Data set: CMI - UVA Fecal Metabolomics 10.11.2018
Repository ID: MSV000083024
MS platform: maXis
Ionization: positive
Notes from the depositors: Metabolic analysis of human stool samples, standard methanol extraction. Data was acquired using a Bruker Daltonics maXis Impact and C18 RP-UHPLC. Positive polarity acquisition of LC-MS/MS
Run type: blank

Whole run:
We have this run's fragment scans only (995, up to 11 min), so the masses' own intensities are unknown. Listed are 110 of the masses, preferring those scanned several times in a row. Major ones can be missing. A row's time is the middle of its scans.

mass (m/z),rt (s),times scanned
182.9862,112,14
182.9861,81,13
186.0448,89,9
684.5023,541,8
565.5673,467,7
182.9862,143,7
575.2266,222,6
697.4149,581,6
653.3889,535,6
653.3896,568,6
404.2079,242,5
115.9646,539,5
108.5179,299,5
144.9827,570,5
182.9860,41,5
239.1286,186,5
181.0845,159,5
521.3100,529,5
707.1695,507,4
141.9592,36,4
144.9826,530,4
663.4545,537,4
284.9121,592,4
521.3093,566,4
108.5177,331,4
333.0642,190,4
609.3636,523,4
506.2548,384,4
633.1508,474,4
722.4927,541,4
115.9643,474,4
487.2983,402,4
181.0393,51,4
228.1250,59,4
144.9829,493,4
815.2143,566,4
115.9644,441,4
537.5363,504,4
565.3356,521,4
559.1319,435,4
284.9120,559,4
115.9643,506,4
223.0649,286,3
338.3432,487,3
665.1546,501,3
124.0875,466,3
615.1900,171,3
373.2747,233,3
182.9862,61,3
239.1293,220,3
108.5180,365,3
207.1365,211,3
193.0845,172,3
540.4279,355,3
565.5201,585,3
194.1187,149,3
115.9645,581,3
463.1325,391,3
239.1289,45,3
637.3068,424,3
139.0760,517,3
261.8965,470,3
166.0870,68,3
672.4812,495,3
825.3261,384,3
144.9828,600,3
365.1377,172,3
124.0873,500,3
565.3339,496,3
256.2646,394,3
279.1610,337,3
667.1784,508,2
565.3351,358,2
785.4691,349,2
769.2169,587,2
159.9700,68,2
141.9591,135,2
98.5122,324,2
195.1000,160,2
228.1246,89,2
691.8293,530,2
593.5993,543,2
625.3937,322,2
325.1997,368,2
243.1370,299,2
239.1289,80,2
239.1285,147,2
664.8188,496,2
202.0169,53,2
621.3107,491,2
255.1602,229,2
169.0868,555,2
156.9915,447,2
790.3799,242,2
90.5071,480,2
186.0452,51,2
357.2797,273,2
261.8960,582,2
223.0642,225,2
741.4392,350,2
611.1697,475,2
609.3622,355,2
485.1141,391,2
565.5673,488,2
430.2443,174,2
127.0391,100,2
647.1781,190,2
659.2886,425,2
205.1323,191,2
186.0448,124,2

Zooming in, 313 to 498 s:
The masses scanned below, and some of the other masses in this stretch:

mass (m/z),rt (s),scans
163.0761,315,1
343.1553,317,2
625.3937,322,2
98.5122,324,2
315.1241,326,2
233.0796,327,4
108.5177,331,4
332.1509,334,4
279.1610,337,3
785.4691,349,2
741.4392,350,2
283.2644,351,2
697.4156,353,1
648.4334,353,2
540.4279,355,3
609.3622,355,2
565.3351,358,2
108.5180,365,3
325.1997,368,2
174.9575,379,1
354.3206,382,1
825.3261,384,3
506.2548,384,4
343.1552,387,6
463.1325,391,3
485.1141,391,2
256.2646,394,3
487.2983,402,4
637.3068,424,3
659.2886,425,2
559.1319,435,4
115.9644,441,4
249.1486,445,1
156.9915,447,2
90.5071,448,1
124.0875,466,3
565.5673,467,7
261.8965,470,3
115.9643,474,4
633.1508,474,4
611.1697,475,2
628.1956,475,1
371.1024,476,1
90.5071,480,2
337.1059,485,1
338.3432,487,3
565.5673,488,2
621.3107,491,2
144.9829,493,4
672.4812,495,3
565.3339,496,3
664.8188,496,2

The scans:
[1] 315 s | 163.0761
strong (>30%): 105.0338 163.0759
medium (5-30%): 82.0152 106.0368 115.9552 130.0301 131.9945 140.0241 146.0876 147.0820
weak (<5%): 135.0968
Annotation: Ion formula probably C10H11O2+. Possibly formed in the source.
Peak assignments: 163.0759: C10H11O2+ precursor; 105.0338: C7H5O+ loss of C3H6O

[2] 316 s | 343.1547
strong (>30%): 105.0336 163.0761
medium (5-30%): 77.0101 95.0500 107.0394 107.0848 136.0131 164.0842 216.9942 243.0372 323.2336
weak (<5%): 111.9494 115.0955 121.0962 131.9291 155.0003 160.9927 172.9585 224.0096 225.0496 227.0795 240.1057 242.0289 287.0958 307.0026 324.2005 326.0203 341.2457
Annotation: Tentatively Di(propylene glycol) dibenzoate, CC(COCC(C)OC(=O)c1ccccc1)OC(=O)c1ccccc1 or a related isomer (C20H22O5, [M+H]+). This scan alone may not settle the call.
Chance of each structure for C20H22O5 [M+H]+: Di(propylene glycol) dibenzoate, CC(COCC(C)OC(=O)c1ccccc1)OC(=O)c1ccccc1 0.38; 2-(2-benzoyloxypropoxy)propyl benzoate, CC(COC(=O)c1ccccc1)OCC(C)OC(=O)c1ccccc1 0.18; 3-(3-benzoyloxypropoxy)propyl benzoate, O=C(OCCCOCCCOC(=O)c1ccccc1)c1ccccc1 0.08; something else 0.36
Peak assignments: 164.0842: C10H12O2+•; 163.0761: C10H11O2+; 107.0848: C8H11+; 105.0336: C7H5O+; 95.0500: C6H7O+

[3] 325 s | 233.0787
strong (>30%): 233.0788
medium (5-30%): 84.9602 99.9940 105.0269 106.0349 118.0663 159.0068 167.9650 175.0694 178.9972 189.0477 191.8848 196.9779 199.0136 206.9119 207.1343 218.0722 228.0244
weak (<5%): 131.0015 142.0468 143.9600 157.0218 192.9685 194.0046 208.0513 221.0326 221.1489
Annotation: Ion formula probably C11H14NaO4+. This scan alone may not settle the call.

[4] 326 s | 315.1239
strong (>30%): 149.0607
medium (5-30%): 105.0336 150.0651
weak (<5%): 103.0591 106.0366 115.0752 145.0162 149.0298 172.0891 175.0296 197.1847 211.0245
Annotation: [M+H]+ of C18H18O5, probably Diethylene glycol dibenzoate, O=C(OCCOCCOC(=O)c1ccccc1)c1ccccc1.
Chance of each structure for C18H18O5 [M+H]+: Diethylene glycol dibenzoate, O=C(OCCOCCOC(=O)c1ccccc1)c1ccccc1 0.83; something else 0.17
Peak assignments: 149.0607: C9H9O2+; 105.0336: C7H5O+ benzoyl

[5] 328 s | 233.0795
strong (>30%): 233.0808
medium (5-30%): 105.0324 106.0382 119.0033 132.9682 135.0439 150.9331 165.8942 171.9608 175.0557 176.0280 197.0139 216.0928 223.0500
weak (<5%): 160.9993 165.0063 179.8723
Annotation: Ion formula probably C11H14NaO4+. This scan alone may not settle the call.

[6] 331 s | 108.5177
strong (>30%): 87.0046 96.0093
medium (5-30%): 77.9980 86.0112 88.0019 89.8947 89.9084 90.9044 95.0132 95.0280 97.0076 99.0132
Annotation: No confident formula. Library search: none.

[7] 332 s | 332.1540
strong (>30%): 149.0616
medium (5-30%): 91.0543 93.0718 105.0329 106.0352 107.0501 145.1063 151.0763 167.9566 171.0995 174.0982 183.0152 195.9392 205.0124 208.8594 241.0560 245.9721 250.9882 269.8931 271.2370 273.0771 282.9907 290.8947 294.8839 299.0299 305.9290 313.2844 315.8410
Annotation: Low-mass fragments fit 107.0501 C7H7O+, 91.0543 C7H7+. No confident formula. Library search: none.

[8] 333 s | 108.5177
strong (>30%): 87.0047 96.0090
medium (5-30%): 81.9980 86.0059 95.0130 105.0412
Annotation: No confident formula. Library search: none.

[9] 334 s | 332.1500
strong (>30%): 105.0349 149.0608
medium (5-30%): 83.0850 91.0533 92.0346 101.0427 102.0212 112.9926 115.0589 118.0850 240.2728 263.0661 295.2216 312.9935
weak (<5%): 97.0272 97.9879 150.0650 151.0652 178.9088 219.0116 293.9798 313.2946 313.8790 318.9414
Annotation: C18H18O5, seen as [M+NH4]+; assigned to Diethylene glycol dibenzoate, O=C(OCCOCCOC(=O)c1ccccc1)c1ccccc1. This scan alone may not settle the call.
Chance of each structure for C18H18O5 [M+NH4]+: Diethylene glycol dibenzoate, O=C(OCCOCCOC(=O)c1ccccc1)c1ccccc1 0.91; something else 0.09
Peak assignments: 149.0608: C9H9O2+; 91.0533: C7H7+; 83.0850: C6H11+

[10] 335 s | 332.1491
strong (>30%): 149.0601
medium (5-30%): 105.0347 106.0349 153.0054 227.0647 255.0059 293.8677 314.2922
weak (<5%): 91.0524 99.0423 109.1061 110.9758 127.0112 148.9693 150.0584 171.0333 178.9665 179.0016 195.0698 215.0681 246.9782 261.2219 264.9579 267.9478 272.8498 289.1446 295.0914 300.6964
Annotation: Tentatively Diethylene glycol dibenzoate, O=C(OCCOCCOC(=O)c1ccccc1)c1ccccc1 or a related isomer (C18H18O5, [M+NH4]+).
Chance of each structure for C18H18O5 [M+NH4]+: Diethylene glycol dibenzoate, O=C(OCCOCCOC(=O)c1ccccc1)c1ccccc1 0.26; something else 0.74
Peak assignments: 289.1446: C17H21O4+ loss of HNCO; 149.0601: C9H9O2+; 105.0347: C7H5O+

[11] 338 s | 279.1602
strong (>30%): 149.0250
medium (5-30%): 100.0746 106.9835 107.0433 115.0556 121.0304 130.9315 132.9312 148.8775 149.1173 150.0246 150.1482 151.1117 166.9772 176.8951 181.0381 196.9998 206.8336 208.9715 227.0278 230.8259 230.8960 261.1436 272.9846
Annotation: Ion C16H23O4+, likely [M+H]+ of C16H22O4; structure open. Some main peaks are unassigned, so the spectrum may be mixed.

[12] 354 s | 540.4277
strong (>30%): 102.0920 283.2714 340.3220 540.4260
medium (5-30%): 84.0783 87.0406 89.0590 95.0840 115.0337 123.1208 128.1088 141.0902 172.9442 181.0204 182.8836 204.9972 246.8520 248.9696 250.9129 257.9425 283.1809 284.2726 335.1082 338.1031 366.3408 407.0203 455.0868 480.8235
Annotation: Ion formula probably C31H58NO6+.

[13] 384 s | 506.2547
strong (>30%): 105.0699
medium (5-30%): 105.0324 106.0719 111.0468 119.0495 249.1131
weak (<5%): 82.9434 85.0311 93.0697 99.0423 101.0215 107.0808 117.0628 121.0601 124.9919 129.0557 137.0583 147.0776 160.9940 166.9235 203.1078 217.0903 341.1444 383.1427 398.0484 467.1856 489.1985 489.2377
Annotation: Tentatively Cc1ccc(C2OCC(C3OC(c4ccc(C)cc4)OC4COC(c5ccc(C)cc5)OC43)O2)cc1 or a related isomer (C30H32O6, [M+NH4]+).
Chance of each structure for C30H32O6 [M+NH4]+: Cc1ccc(C2OCC(C3OC(c4ccc(C)cc4)OC4COC(c5ccc(C)cc5)OC43)O2)cc1 0.18; something else 0.82
Peak assignments: 249.1131: C14H17O4+; 129.0557: C6H9O3+; 119.0495: C8H7O+; 105.0699: C8H9+; 105.0324: C7H5O+

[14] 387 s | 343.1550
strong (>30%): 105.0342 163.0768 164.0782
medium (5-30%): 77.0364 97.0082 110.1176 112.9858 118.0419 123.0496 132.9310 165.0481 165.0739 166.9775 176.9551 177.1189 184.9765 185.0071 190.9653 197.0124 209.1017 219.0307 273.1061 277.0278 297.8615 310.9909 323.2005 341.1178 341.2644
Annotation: [M+H]+ of C20H22O5; probably Di(propylene glycol) dibenzoate, CC(COCC(C)OC(=O)c1ccccc1)OC(=O)c1ccccc1 or a near isomer.

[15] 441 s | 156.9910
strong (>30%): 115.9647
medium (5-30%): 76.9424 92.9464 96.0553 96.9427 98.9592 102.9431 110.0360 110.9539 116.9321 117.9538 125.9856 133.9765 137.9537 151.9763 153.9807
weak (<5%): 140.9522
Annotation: Likely inorganic or metal-containing ion.

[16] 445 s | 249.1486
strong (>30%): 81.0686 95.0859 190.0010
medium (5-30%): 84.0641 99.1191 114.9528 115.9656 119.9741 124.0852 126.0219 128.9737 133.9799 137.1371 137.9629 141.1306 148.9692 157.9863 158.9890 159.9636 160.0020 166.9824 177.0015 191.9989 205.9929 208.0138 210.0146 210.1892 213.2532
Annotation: Ion formula probably C15H21O3+. Some main peaks are unassigned, so the spectrum may be mixed.

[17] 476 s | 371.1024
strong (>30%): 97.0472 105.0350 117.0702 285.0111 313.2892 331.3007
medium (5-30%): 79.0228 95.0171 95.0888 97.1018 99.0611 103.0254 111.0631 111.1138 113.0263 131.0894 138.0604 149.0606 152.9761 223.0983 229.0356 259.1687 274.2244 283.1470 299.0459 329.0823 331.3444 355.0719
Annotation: Low-mass fragments fit 117.0702 C9H9+, 97.1018 C7H13+. No confident formula. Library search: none.

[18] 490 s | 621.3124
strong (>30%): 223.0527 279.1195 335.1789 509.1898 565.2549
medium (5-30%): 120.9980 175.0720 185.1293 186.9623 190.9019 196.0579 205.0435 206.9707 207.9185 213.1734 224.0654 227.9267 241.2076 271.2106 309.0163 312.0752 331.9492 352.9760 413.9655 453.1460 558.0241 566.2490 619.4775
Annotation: The ion is C33H51O7P2+. This scan alone may not settle the call.

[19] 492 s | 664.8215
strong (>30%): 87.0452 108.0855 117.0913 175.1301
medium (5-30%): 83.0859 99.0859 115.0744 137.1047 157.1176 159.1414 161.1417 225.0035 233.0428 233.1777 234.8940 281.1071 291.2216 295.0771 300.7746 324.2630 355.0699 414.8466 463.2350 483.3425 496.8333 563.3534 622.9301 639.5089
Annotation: Low-mass fragments fit 87.0452 C4H7O2+, 83.0859 C6H11+. No confident formula. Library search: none.

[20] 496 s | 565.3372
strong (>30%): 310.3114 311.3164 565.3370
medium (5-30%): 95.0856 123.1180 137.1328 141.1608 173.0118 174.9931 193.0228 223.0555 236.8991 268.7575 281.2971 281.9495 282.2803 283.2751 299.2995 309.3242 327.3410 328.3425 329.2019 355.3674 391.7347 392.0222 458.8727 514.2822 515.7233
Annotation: Low-mass fragments fit 137.1328 C10H17+, 123.1180 C9H15+, 95.0856 C7H11+. No confident formula. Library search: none.

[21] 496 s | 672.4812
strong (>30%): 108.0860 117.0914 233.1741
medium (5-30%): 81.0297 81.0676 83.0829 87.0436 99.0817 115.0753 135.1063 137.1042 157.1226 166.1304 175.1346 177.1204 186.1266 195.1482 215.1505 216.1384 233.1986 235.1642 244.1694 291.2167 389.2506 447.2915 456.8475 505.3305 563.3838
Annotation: Low-mass fragments fit 99.0817 C6H11O+, 87.0436 C4H7O2+. No confident formula. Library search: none.

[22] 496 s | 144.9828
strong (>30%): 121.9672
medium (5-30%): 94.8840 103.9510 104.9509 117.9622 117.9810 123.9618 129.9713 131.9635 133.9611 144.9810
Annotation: Likely inorganic or metal-containing ion.

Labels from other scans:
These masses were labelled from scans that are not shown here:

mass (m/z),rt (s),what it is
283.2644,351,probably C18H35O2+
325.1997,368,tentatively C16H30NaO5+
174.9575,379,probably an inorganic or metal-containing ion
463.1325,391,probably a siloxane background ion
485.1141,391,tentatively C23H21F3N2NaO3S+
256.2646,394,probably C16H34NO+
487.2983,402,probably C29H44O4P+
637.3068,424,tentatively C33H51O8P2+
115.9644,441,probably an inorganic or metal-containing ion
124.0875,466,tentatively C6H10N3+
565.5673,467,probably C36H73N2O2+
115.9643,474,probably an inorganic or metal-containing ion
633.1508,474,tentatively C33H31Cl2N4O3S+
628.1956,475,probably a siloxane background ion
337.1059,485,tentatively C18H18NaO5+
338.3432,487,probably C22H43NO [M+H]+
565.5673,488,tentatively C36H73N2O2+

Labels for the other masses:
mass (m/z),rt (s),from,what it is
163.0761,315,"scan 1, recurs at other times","tentatively C10H11O2+ (perhaps background, or a peak's tail)"
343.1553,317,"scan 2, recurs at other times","tentatively Di(propylene glycol) dibenzoate or an isomer, C20H22O5 [M+H]+, usually a lab contaminant (perhaps background, or a peak's tail)"
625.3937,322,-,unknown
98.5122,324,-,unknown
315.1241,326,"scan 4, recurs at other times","likely Diethylene glycol dibenzoate, C18H18O5 [M+H]+, usually a lab contaminant (perhaps background, or a peak's tail)"
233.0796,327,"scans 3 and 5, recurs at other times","tentatively C11H14NaO4+ (perhaps background, or a peak's tail)"
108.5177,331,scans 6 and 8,unknown
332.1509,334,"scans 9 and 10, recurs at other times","likely Diethylene glycol dibenzoate, C18H18O5 [M+NH4]+, usually a lab contaminant (perhaps background, or a peak's tail)"
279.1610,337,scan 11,probably C16H22O4 [M+H]+ (the spectrum may be mixed)
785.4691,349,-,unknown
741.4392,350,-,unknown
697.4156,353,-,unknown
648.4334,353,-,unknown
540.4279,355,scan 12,tentatively C31H58NO6+
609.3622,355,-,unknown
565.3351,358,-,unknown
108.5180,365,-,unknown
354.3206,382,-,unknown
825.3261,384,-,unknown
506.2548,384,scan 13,"tentatively Cc1ccc(C2OCC(C3OC(c4ccc(C)cc4)OC4COC(c5ccc(C)cc5)OC43)O2)cc1 or an isomer, C30H32O6 [M+NH4]+, usually a lab contaminant"
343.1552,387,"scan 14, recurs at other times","likely Di(propylene glycol) dibenzoate or an isomer, C20H22O5 [M+H]+, usually a lab contaminant (perhaps background, or a peak's tail)"
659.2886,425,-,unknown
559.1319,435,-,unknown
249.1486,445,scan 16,tentatively C15H21O3+ (the spectrum may be mixed)
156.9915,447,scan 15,probably an inorganic or metal-containing ion
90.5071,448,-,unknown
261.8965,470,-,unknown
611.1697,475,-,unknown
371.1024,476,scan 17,unknown
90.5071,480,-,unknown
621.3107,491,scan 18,probably C33H51O7P2+
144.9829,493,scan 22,probably an inorganic or metal-containing ion
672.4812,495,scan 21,unknown
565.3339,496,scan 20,unknown
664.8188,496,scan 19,unknown